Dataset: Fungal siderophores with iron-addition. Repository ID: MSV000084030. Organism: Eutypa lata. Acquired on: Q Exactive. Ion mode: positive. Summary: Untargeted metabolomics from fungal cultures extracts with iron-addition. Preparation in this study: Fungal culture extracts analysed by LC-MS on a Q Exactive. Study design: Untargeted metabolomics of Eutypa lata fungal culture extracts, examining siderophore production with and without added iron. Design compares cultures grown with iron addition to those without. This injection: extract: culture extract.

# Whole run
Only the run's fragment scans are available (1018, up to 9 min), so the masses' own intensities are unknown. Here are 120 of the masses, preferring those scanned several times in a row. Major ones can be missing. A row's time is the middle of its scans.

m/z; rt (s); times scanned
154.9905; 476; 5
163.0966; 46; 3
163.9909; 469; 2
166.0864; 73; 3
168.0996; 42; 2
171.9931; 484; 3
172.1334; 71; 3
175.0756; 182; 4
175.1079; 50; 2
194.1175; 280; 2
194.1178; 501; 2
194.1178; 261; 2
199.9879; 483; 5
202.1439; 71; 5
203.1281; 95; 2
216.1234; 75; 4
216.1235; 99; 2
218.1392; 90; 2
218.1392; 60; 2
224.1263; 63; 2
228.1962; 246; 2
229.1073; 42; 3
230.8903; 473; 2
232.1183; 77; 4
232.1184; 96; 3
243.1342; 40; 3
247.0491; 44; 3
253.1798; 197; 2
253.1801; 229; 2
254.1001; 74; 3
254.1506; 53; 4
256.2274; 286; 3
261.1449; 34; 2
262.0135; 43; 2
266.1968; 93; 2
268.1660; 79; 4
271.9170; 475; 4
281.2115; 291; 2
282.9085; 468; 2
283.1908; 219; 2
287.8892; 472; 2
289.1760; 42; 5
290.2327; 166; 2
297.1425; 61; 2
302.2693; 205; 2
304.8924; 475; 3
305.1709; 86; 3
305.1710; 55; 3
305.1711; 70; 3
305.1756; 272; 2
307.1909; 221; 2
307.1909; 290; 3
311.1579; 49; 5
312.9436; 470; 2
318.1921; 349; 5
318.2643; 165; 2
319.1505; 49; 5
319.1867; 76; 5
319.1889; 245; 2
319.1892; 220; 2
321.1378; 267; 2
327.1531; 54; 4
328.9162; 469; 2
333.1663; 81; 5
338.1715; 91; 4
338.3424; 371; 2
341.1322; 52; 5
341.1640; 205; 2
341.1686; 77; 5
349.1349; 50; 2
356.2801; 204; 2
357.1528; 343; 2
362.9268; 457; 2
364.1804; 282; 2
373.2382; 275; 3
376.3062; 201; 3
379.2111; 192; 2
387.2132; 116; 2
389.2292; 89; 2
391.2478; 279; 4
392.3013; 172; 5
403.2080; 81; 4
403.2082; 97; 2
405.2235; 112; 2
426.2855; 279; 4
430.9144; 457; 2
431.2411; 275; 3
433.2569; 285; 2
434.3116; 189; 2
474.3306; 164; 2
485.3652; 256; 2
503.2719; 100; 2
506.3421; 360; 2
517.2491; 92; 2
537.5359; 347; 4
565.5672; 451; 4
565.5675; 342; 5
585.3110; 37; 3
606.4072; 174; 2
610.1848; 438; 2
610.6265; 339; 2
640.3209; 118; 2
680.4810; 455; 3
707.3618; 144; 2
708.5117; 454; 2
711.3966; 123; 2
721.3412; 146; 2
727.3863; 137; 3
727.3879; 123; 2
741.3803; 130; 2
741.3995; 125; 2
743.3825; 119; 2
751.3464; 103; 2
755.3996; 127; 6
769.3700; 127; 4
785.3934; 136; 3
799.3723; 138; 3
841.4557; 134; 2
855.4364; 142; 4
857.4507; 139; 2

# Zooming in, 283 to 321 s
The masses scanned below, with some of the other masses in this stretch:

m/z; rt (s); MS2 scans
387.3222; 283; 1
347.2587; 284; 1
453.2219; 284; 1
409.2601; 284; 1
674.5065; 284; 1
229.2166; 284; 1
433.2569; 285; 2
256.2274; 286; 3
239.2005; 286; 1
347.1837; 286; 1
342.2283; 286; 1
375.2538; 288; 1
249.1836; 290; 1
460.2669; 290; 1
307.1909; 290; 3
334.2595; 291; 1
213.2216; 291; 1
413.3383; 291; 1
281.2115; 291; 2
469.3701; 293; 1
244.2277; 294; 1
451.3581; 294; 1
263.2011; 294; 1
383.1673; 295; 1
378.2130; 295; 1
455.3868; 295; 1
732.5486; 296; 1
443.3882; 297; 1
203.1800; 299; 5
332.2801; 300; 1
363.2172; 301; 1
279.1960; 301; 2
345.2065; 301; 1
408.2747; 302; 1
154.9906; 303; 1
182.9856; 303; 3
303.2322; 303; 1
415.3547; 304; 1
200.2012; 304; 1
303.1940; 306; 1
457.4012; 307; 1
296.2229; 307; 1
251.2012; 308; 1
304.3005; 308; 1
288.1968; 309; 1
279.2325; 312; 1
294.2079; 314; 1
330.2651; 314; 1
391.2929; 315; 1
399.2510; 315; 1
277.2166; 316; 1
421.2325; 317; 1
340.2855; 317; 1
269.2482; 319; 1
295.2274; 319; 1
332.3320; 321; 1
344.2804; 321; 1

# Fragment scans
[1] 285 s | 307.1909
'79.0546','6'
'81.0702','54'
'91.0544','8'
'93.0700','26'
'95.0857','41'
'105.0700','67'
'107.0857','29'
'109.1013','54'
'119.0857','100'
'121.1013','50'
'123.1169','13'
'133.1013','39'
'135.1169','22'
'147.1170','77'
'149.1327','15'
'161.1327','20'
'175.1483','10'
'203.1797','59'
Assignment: The ion is C18H27O4+.
Annotated peaks:
  203.1797 = C15H23+
  175.1483 = C13H19+
  161.1327 = C12H17+
  149.1327 = C11H17+
  147.1170 = C11H15+
  135.1169 = C10H15+
  133.1013 = C10H13+
  123.1169 = C9H15+
  121.1013 = C9H13+
  119.0857 = C9H11+
  109.1013 = C8H13+
  107.0857 = C8H11+
  105.0700 = C8H9+
  95.0857 = C7H11+
  93.0700 = C7H9+
  91.0544 = C7H7+
  81.0702 = C6H9+
  79.0546 = C6H7+

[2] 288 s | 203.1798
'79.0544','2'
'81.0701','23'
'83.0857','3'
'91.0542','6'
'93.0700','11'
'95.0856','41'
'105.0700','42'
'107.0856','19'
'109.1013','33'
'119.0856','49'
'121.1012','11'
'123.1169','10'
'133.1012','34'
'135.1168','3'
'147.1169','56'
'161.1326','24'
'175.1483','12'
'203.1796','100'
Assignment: The ion is C15H23+.
Annotated peaks:
  203.1796 = C15H23+ (precursor)
  175.1483 = C13H19+ (loss of C2H4)
  161.1326 = C12H17+ (loss of C3H6)
  147.1169 = C11H15+ (loss of C4H8)
  135.1168 = C10H15+ (loss of C5H8)
  133.1012 = C10H13+ (loss of C5H10)
  123.1169 = C9H15+ (loss of C6H8)
  121.1012 = C9H13+ (loss of C6H10)
  119.0856 = C9H11+ (loss of C6H12)
  109.1013 = C8H13+ (loss of C7H10)
  107.0856 = C8H11+ (loss of C7H12)
  105.0700 = C8H9+ (loss of C7H14)
  95.0856 = C7H11+
  93.0700 = C7H9+
  91.0542 = C7H7+
  83.0857 = C6H11+
  81.0701 = C6H9+
  79.0544 = C6H7+

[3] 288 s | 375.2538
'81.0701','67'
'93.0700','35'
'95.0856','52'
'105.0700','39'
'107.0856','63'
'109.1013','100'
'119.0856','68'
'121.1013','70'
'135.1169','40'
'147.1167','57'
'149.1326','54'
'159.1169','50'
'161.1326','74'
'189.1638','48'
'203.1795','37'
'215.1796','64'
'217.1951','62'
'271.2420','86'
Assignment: The ion is C23H35O4+.
Annotated peaks:
  271.2420 = C20H31+
  217.1951 = C16H25+
  215.1796 = C16H23+
  203.1795 = C15H23+
  189.1638 = C14H21+
  161.1326 = C12H17+
  159.1169 = C12H15+
  149.1326 = C11H17+
  147.1167 = C11H15+
  135.1169 = C10H15+
  121.1013 = C9H13+
  119.0856 = C9H11+
  109.1013 = C8H13+
  107.0856 = C8H11+
  105.0700 = C8H9+
  95.0856 = C7H11+
  93.0700 = C7H9+
  81.0701 = C6H9+

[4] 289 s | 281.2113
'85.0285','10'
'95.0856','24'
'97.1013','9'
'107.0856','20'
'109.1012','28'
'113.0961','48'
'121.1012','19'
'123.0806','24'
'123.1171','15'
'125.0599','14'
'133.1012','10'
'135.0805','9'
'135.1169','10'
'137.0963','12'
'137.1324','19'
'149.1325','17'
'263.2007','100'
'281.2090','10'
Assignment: The ion is C17H29O3+.
Annotated peaks:
  281.2090 = C17H29O3+ (precursor)
  263.2007 = C17H27O2+ (loss of H2O)
  149.1325 = C11H17+
  137.1324 = C10H17+
  137.0963 = C9H13O+
  135.1169 = C10H15+
  135.0805 = C9H11O+
  133.1012 = C10H13+
  125.0599 = C7H9O2+
  123.1171 = C9H15+
  123.0806 = C8H11O+
  121.1012 = C9H13+
  113.0961 = C7H13O+
  109.1012 = C8H13+
  107.0856 = C8H11+
  97.1013 = C7H13+
  95.0856 = C7H11+
  85.0285 = C4H5O2+

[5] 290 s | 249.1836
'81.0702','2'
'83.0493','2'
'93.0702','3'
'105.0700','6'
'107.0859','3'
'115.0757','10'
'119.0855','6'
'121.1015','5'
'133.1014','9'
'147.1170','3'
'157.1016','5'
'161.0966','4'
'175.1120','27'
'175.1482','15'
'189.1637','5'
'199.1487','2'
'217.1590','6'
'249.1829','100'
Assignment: Likely formula C14H26O2 ([M+Na]+, ion C14H26NaO2+). Another ion of the same compound would help confirm this.
Annotated peaks:
  249.1829 = C14H26NaO2+ (precursor)
  189.1637 = C14H21+
  175.1482 = C13H19+
  147.1170 = C11H15+
  133.1014 = C10H13+
  121.1015 = C9H13+
  119.0855 = C9H11+
  115.0757 = C6H11O2+
  107.0859 = C8H11+
  105.0700 = C8H9+
  93.0702 = C7H9+
  83.0493 = C5H7O+
  81.0702 = C6H9+

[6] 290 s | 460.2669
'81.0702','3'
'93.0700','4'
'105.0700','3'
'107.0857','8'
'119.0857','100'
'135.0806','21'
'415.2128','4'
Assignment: Fragments with one fitting formula: 135.0806 C9H11O+, 119.0857 C9H11+, 107.0857 C8H11+. Ranked ion formulas (unconfirmed): C21H38N3O8+ 0.14. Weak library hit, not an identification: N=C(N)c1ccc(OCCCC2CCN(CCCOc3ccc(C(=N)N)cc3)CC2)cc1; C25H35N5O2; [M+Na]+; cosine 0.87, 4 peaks.

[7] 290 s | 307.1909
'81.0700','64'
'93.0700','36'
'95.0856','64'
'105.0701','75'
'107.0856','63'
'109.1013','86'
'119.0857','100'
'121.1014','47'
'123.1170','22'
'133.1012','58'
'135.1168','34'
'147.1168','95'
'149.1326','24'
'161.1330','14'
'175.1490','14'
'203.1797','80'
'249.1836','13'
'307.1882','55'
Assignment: Neutral losses: C5H8O4 to 175.1490, C6H10O4 to 161.1330. Ranked ion formulas (unconfirmed): C18H27O4+ 0.86. If C18H27O4+: peaks explained: 203.1797 C15H23+, 175.1490 C13H19+, 161.1330 C12H17+, 149.1326 C11H17+, 147.1168 C11H15+, 135.1168 C10H15+, 133.1012 C10H13+, 123.1170 C9H15+, 121.1014 C9H13+, 119.0857 C9H11+, 109.1013 C8H13+, 107.0856 C8H11+, 105.0701 C8H9+, 95.0856 C7H11+, 93.0700 C7H9+, 81.0700 C6H9+. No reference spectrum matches.

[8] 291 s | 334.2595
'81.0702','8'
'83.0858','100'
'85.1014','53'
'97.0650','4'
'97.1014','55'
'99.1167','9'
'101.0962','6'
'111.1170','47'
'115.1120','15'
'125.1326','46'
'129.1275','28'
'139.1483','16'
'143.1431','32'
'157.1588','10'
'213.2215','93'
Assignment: Likely formula C17H32O5 ([M+NH4]+, ion C17H36NO5+).
Annotated peaks:
  213.2215 = C14H29O+
  157.1588 = C10H21O+
  143.1431 = C9H19O+
  139.1483 = C10H19+
  129.1275 = C8H17O+
  125.1326 = C9H17+
  115.1120 = C7H15O+
  111.1170 = C8H15+
  101.0962 = C6H13O+
  99.1167 = C7H15+
  97.1014 = C7H13+
  85.1014 = C6H13+
  83.0858 = C6H11+
  81.0702 = C6H9+

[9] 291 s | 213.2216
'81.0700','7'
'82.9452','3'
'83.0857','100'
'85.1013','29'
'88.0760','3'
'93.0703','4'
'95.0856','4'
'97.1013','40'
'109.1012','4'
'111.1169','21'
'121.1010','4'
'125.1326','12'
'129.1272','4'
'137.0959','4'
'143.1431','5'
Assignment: The ion is C14H29O+.
Annotated peaks:
  143.1431 = C9H19O+ (loss of C5H10)
  125.1326 = C9H17+ (loss of C5H12O)
  111.1169 = C8H15+
  97.1013 = C7H13+
  95.0856 = C7H11+
  85.1013 = C6H13+
  83.0857 = C6H11+
  81.0700 = C6H9+

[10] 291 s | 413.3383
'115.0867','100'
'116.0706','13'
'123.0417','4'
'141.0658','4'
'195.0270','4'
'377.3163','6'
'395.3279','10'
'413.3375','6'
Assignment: Likely formula C23H44N2O4 ([M+H]+, ion C23H45N2O4+).
Annotated peaks:
  413.3375 = C23H45N2O4+ (precursor)
  395.3279 = C23H43N2O3+ (loss of H2O)
  377.3163 = C23H41N2O2+ (loss of 2 H2O)
  116.0706 = C5H10NO2+
  115.0867 = C5H11N2O+

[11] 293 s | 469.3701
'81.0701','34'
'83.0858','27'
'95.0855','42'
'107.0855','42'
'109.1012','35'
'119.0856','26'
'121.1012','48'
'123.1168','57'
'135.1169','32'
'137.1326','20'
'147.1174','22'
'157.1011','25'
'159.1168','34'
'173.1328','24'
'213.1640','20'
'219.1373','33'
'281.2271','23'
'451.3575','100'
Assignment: Likely formula C31H48O3 ([M+H]+, ion C31H49O3+).
Annotated peaks:
  451.3575 = C31H47O2+ (loss of H2O)
  281.2271 = C21H29+
  219.1373 = C14H19O2+
  213.1640 = C16H21+
  173.1328 = C13H17+
  159.1168 = C12H15+
  157.1011 = C12H13+
  147.1174 = C11H15+
  137.1326 = C10H17+
  135.1169 = C10H15+
  123.1168 = C9H15+
  121.1012 = C9H13+
  119.0856 = C9H11+
  109.1012 = C8H13+
  107.0855 = C8H11+
  95.0855 = C7H11+
  83.0858 = C6H11+
  81.0701 = C6H9+

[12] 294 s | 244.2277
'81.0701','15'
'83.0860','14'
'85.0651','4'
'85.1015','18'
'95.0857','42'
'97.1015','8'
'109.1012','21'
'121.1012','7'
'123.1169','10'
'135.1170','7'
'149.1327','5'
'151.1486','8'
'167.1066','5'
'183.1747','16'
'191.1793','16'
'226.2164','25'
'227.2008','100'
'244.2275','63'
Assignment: [M+H]+ of C14H29NO2; a weak lead is N-lauroylethanolamine, CCCCCCCCCCCC(=O)NCCO or something close to it.
Annotated peaks:
  244.2275 = C14H30NO2+ (precursor)
  227.2008 = C14H27O2+ (loss of NH3)
  226.2164 = C14H28NO+ (loss of H2O)
  191.1793 = C14H23+ (loss of 2 H2O + NH3)
  183.1747 = C12H23O+ (loss of C2H7NO)
  151.1486 = C11H19+
  149.1327 = C11H17+
  123.1169 = C9H15+
  121.1012 = C9H13+
  109.1012 = C8H13+
  97.1015 = C7H13+
  95.0857 = C7H11+
  85.1015 = C6H13+
  85.0651 = C5H9O+
  83.0860 = C6H11+
  81.0701 = C6H9+

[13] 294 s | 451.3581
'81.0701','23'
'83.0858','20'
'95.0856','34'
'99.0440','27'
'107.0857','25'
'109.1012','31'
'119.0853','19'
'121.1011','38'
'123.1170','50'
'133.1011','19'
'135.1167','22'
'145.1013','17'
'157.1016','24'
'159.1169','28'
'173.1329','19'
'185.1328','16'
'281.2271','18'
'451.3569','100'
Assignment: Elutes with scan 11, and together they fit one molecule, C31H48O3, as [M+H]+ there and [M+H-H2O]+ here. The ion is then C31H47O2+.
Annotated peaks:
  451.3569 = C31H47O2+ (precursor)
  281.2271 = C21H29+
  185.1328 = C14H17+
  173.1329 = C13H17+
  159.1169 = C12H15+
  157.1016 = C12H13+
  145.1013 = C11H13+
  135.1167 = C10H15+
  133.1011 = C10H13+
  123.1170 = C9H15+
  121.1011 = C9H13+
  119.0853 = C9H11+
  109.1012 = C8H13+
  107.0857 = C8H11+
  99.0440 = C5H7O2+
  95.0856 = C7H11+
  83.0858 = C6H11+
  81.0701 = C6H9+

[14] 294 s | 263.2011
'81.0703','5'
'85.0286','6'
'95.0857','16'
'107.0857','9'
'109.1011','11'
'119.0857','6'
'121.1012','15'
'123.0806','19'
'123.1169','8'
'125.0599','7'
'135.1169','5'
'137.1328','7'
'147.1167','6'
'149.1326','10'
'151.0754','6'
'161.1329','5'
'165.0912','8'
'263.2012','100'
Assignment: The ion is C17H27O2+.
Annotated peaks:
  263.2012 = C17H27O2+ (precursor)
  165.0912 = C10H13O2+ (loss of C7H14)
  161.1329 = C12H17+
  151.0754 = C9H11O2+
  149.1326 = C11H17+
  147.1167 = C11H15+
  137.1328 = C10H17+
  135.1169 = C10H15+
  125.0599 = C7H9O2+
  123.1169 = C9H15+
  123.0806 = C8H11O+
  121.1012 = C9H13+
  119.0857 = C9H11+
  109.1011 = C8H13+
  107.0857 = C8H11+
  95.0857 = C7H11+
  85.0286 = C4H5O2+
  81.0703 = C6H9+

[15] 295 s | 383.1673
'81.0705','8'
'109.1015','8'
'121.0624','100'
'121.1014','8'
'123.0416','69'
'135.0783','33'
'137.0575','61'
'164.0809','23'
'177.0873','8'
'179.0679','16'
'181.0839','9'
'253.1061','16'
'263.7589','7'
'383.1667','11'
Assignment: Likely formula C17H28O8 ([M+Na]+, ion C17H28NaO8+). Another ion of the same compound would help confirm this.
Annotated peaks:
  383.1667 = C17H28NaO8+ (precursor)
  181.0839 = C8H14NaO3+
  179.0679 = C8H12NaO3+
  137.0575 = C6H10NaO2+
  135.0783 = C7H12NaO+
  123.0416 = C5H8NaO2+
  121.1014 = C9H13+
  121.0624 = C6H10NaO+
  109.1015 = C8H13+
  81.0705 = C6H9+

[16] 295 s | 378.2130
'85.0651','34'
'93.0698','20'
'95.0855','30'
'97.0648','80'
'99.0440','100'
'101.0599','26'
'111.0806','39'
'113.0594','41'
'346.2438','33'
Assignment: Elutes with scan 15, and the two masses fit one molecule, C17H28O8, as [M+Na]+ there and [M+NH4]+ here. That would make the ion C17H32NO8+.
Annotated peaks:
  113.0594 = C6H9O2+
  111.0806 = C7H11O+
  101.0599 = C5H9O2+
  99.0440 = C5H7O2+
  97.0648 = C6H9O+
  95.0855 = C7H11+
  93.0698 = C7H9+
  85.0651 = C5H9O+
Possible structures for C17H28O8 [M+NH4]+ (probability):
  0.37 C(OCC(COCC1CO1)(COCC1CO1)COCC1CO1)C1CO1
  0.05 CCC(=O)OCC(COC(=O)CC)(COC(=O)CC)COC(=O)CC
  0.58 not listed

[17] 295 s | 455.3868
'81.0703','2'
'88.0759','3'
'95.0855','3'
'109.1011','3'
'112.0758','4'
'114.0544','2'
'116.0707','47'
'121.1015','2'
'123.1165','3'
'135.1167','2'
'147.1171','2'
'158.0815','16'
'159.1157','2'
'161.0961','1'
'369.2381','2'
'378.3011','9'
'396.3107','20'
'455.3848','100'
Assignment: The ion is C26H51N2O4+.
Annotated peaks:
  455.3848 = C26H51N2O4+ (precursor)
  396.3107 = C23H42NO4+ (loss of C3H9N)
  378.3011 = C23H40NO3+
  158.0815 = C7H12NO3+
  135.1167 = C10H15+
  123.1165 = C9H15+
  116.0707 = C5H10NO2+
  112.0758 = C6H10NO+
  109.1011 = C8H13+
  95.0855 = C7H11+
  88.0759 = C4H10NO+
  81.0703 = C6H9+

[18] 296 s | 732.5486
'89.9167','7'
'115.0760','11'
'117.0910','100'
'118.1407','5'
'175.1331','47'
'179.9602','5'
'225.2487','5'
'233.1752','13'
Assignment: Likely PPG (12), CC(O)COC(C)COC(C)COC(C)COC(C)COC(C)COC(C)COC(C)COC(C)COC(C)COC(C)COC(C)CO (C36H74O13, [M+NH4]+).
Annotated peaks:
  233.1752 = C12H25O4+
  175.1331 = C9H19O3+
  117.0910 = C6H13O2+
  115.0760 = C6H11O2+
Possible structures for C36H74O13 [M+NH4]+ (probability):
  0.87 PPG (12), CC(O)COC(C)COC(C)COC(C)COC(C)COC(C)COC(C)COC(C)COC(C)COC(C)COC(C)COC(C)CO
  0.13 not listed

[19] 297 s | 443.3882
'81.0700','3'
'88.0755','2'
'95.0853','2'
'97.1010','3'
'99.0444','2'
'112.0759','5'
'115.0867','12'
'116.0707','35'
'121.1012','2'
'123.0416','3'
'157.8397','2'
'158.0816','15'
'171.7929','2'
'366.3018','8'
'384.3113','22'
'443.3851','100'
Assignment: Fragments with one fitting formula: 158.0816 C7H12NO3+, 121.1012 C9H13+, 116.0707 C5H10NO2+, 115.0867 C5H11N2O+, 112.0759 C6H10NO+, 99.0444 C5H7O2+, 97.1010 C7H13+, 95.0853 C7H11+, 88.0755 C4H10NO+, 81.0700 C6H9+. No confident formula. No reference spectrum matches.

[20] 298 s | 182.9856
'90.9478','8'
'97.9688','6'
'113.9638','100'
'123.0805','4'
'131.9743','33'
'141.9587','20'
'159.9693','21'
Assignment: Reads as inorganic or metal-containing ion.

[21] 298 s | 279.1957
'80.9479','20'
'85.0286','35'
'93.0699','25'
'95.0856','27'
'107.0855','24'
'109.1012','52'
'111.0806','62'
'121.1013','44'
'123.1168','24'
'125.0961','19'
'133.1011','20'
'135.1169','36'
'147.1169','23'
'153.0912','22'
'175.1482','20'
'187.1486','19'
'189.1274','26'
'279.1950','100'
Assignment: Level 3: related to the [M+H-H2O]+ ion of 5-hydroxyculmorin, CC1(C)C(O)CCC2(C)C3C(O)CC2(C)C(O)C31, with +C2H2O (+42.0106 Da). That gives C17H27O3+. Treat the relationship as a lead only.
Annotated peaks:
  279.1950 = C17H27O3+ (precursor)
  189.1274 = C13H17O+ (loss of C4H10O2)
  175.1482 = C13H19+
  153.0912 = C9H13O2+
  147.1169 = C11H15+
  135.1169 = C10H15+
  133.1011 = C10H13+
  125.0961 = C8H13O+
  123.1168 = C9H15+
  121.1013 = C9H13+
  111.0806 = C7H11O+
  109.1012 = C8H13+
  107.0855 = C8H11+
  95.0856 = C7H11+
  93.0699 = C7H9+

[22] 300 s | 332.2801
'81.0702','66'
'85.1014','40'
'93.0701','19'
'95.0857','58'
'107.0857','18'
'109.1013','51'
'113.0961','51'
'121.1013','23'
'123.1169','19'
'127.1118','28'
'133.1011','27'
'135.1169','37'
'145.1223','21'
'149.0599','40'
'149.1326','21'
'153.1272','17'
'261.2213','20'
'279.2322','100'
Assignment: Likely formula C18H34O4 ([M+NH4]+, ion C18H38NO4+).
Annotated peaks:
  279.2322 = C18H31O2+ (loss of 2 H2O + NH3)
  261.2213 = C18H29O+
  153.1272 = C10H17O+
  149.1326 = C11H17+
  145.1223 = C8H17O2+
  135.1169 = C10H15+
  133.1011 = C10H13+
  127.1118 = C8H15O+
  123.1169 = C9H15+
  121.1013 = C9H13+
  113.0961 = C7H13O+
  109.1013 = C8H13+
  107.0857 = C8H11+
  95.0857 = C7H11+
  93.0701 = C7H9+
  85.1014 = C6H13+
  81.0702 = C6H9+

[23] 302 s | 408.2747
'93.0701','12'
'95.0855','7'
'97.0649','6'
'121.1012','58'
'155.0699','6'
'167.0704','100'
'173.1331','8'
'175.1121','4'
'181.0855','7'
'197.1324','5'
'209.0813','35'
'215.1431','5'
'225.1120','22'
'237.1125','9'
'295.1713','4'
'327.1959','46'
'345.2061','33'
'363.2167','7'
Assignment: Best ion formula, uncertain: C23H38NO5+.
Annotated peaks:
  363.2167 = C21H31O5+ (loss of C2H7N)
  345.2061 = C21H29O4+
  327.1959 = C21H27O3+
  237.1125 = C13H17O4+
  225.1120 = C12H17O4+
  215.1431 = C15H19O+
  209.0813 = C11H13O4+
  197.1324 = C15H17+
  181.0855 = C10H13O3+
  173.1331 = C13H17+
  167.0704 = C9H11O3+
  155.0699 = C8H11O3+
  121.1012 = C9H13+
  97.0649 = C6H9O+
  95.0855 = C7H11+
  93.0701 = C7H9+

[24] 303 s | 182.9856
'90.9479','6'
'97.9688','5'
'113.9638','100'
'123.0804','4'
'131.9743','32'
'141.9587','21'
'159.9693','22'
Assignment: Reads as inorganic or metal-containing ion.

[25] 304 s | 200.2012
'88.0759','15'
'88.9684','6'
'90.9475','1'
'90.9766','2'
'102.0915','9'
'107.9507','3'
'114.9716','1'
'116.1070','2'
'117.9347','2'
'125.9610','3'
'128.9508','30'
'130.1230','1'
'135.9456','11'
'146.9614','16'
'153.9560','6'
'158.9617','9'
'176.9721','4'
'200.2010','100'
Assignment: Best ion formula, uncertain: C12H26NO+.

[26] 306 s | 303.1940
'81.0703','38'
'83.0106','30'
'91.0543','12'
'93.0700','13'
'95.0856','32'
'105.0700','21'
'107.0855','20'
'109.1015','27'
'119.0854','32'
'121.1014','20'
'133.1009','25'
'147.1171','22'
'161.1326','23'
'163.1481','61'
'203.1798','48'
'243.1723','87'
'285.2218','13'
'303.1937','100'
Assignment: Best ion formula, uncertain: C17H28NaO3+.
Annotated peaks:
  303.1937 = C17H28NaO3+ (precursor)
  243.1723 = C15H24NaO+ (loss of C2H4O2)
  203.1798 = C15H23+
  163.1481 = C12H19+
  161.1326 = C12H17+
  147.1171 = C11H15+
  133.1009 = C10H13+
  121.1014 = C9H13+
  119.0854 = C9H11+
  109.1015 = C8H13+
  107.0855 = C8H11+
  105.0700 = C8H9+
  95.0856 = C7H11+
  93.0700 = C7H9+
  91.0543 = C7H7+
  83.0106 = C2H4NaO2+
  81.0703 = C6H9+

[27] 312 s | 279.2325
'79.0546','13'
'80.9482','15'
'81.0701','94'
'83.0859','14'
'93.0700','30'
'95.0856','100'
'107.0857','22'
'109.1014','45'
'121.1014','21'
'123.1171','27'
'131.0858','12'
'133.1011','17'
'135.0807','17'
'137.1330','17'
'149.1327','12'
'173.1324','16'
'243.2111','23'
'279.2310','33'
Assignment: Probably FA 18:3, C18H30O2, as [M+H]+.
Annotated peaks:
  279.2310 = C18H31O2+ (precursor)
  243.2111 = C18H27+ (loss of 2 H2O)
  149.1327 = C11H17+
  137.1330 = C10H17+
  135.0807 = C9H11O+
  133.1011 = C10H13+
  131.0858 = C10H11+
  123.1171 = C9H15+
  121.1014 = C9H13+
  109.1014 = C8H13+
  107.0857 = C8H11+
  95.0856 = C7H11+
  93.0700 = C7H9+
  83.0859 = C6H11+
  81.0701 = C6H9+
  79.0546 = C6H7+

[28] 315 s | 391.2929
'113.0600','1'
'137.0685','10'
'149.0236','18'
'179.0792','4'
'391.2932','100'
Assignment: The ion is C21H40N2NaO3+.

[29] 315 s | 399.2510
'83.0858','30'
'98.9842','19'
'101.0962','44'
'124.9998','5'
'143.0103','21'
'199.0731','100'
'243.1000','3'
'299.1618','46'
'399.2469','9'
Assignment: [M+H]+ of Tri(butoxyethyl)phosphate (C18H39O7P); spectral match. CCCCOCCOP(=O)(OCCOCCCC)OCCOCCCC.
Annotated peaks:
  399.2469 = C18H40O7P+ (precursor)
  299.1618 = C12H28O6P+ (piece *OP(=O)(OCCOCCCC)OCCOCCCC)
  243.1000 = C8H20O6P+
  199.0731 = C6H16O5P+
  143.0103 = C2H8O5P+
  124.9998 = C2H6O4P+
  101.0962 = C6H13O+ (piece *CCOCCCC)
  98.9842 = H4O4P+
  83.0858 = C6H11+

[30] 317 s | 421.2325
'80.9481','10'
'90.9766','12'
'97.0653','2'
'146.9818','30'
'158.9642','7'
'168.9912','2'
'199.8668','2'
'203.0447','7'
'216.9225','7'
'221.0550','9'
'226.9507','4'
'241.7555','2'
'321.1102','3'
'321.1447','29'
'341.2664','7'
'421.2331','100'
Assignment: Appears at about the same time as scan 29, and the two masses fit one molecule, C18H39O7P, as [M+H]+ there and [M+Na]+ here. Likely Tri(butoxyethyl)phosphate, CCCCOCCOP(=O)(OCCOCCCC)OCCOCCCC (C18H39O7P, [M+Na]+). Likely class: Organic phosphoric acids and derivatives.
Annotated peaks:
  421.2331 = C18H39NaO7P+ (precursor)
  341.2664 = C18H38NaO4+ (loss of HPO3)
  321.1447 = C12H27NaO6P+
  221.0550 = C6H15NaO5P+
  203.0447 = C6H13NaO4P+
  146.9818 = C2H5NaO4P+
  97.0653 = C6H9O+
Possible structures for C18H39O7P [M+Na]+ (probability):
  0.87 Tri(butoxyethyl)phosphate, CCCCOCCOP(=O)(OCCOCCCC)OCCOCCCC
  0.13 not listed

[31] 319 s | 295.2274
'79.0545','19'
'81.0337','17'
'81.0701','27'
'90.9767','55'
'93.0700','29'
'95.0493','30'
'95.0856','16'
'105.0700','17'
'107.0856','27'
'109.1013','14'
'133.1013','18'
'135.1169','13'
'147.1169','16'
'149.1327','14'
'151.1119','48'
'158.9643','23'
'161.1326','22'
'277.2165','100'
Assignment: Tentatively the lipid FA 18:3;O (C18H30O3, [M+H]+).
Annotated peaks:
  277.2165 = C18H29O2+ (loss of H2O)
  161.1326 = C12H17+
  151.1119 = C10H15O+
  149.1327 = C11H17+
  147.1169 = C11H15+
  135.1169 = C10H15+
  133.1013 = C10H13+
  109.1013 = C8H13+
  107.0856 = C8H11+
  105.0700 = C8H9+
  95.0856 = C7H11+
  95.0493 = C6H7O+
  93.0700 = C7H9+
  81.0701 = C6H9+
  81.0337 = C5H5O+
  79.0545 = C6H7+

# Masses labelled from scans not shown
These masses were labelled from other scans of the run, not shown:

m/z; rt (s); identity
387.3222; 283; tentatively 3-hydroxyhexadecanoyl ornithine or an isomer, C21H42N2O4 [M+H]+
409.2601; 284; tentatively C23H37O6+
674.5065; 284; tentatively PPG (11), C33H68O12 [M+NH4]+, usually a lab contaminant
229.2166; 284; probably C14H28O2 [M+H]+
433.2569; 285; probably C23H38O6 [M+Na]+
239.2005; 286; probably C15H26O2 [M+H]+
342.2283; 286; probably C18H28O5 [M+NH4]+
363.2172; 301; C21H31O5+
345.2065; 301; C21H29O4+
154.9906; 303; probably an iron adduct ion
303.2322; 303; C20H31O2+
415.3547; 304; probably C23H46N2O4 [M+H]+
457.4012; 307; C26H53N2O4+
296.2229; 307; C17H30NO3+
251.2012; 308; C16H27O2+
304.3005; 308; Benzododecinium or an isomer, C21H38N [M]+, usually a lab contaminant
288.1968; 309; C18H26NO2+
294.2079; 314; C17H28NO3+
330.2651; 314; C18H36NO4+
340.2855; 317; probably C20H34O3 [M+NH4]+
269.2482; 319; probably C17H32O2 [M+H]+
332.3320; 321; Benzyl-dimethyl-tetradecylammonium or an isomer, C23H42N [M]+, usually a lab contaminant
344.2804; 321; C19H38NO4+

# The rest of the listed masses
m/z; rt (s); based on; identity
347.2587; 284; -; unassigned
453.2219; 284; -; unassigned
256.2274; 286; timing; probably [M+NH4]+ of the molecule that gives 239.2005 (C15H26O2)
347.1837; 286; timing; probably [M+Na]+ of the molecule that gives 342.2283 (C18H28O5)
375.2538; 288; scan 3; C23H35O4+
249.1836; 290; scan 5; probably C14H26O2 [M+Na]+
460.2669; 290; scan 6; unassigned
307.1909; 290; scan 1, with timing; probably [M+H-H2O]+ of the molecule that gives 342.2283 (C18H28O5)
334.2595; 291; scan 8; probably C17H32O5 [M+NH4]+
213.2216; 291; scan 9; C14H29O+
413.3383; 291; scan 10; probably C23H44N2O4 [M+H]+
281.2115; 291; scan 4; C17H29O3+
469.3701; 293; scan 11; probably C31H48O3 [M+H]+
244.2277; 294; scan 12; tentatively N-lauroylethanolamine or an isomer, C14H29NO2 [M+H]+
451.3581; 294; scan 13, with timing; probably [M+H-H2O]+ of the molecule that gives 469.3701 (C31H48O3)
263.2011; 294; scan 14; C17H27O2+
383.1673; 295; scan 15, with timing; probably [M+Na]+ of the molecule that gives 378.2130 (C17H28O8)
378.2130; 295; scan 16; probably C17H28O8 [M+NH4]+
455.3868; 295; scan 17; C26H51N2O4+
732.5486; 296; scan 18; likely PPG (12), C36H74O13 [M+NH4]+, usually a lab contaminant
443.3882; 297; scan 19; unassigned
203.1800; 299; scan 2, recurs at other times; C15H23+ (perhaps background, or a peak's tail)
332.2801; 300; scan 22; probably C18H34O4 [M+NH4]+
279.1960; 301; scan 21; C17H27O3+
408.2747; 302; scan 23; tentatively C23H38NO5+
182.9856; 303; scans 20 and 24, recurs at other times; probably an inorganic or metal-containing ion (perhaps background, or a peak's tail)
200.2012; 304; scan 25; tentatively C12H26NO+
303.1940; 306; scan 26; tentatively C17H28NaO3+
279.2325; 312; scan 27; likely FA 18:3, C18H30O2 [M+H]+
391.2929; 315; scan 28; probably C21H40N2NaO3+
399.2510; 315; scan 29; putatively Tri(butoxyethyl)phosphate, C18H39O7P [M+H]+, usually a lab contaminant
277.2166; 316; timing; probably [M+H-H2O]+ of the molecule that gives 295.2274 (tentatively FA 18:3;O)
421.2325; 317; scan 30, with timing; probably [M+Na]+ of the molecule that gives 399.2510 (putatively Tri(butoxyethyl)phosphate), usually a lab contaminant
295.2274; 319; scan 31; tentatively FA 18:3;O, C18H30O3 [M+H]+

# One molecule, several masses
- At 286 s, 2 masses probably come from one molecule, C15H26O2: 239.2005 [M+H]+ and 256.2274 [M+NH4]+.
- At 286 s, 3 masses probably come from one molecule, C18H28O5: 342.2283 [M+NH4]+, 347.1837 [M+Na]+ and 307.1909 [M+H-H2O]+.
- At 293 s, 2 masses probably come from one molecule, C31H48O3: 469.3701 [M+H]+ and 451.3581 [M+H-H2O]+.
- At 295 s, 2 masses probably come from one molecule, C17H28O8: 378.2130 [M+NH4]+ and 383.1673 [M+Na]+.
- At 315 s, 2 masses probably come from one molecule, putatively Tri(butoxyethyl)phosphate (C18H39O7P), usually a lab contaminant: 399.2510 [M+H]+ and 421.2325 [M+Na]+.
- At 319 s, 2 masses probably come from one molecule, tentatively FA 18:3;O (C18H30O3): 295.2274 [M+H]+ and 277.2166 [M+H-H2O]+.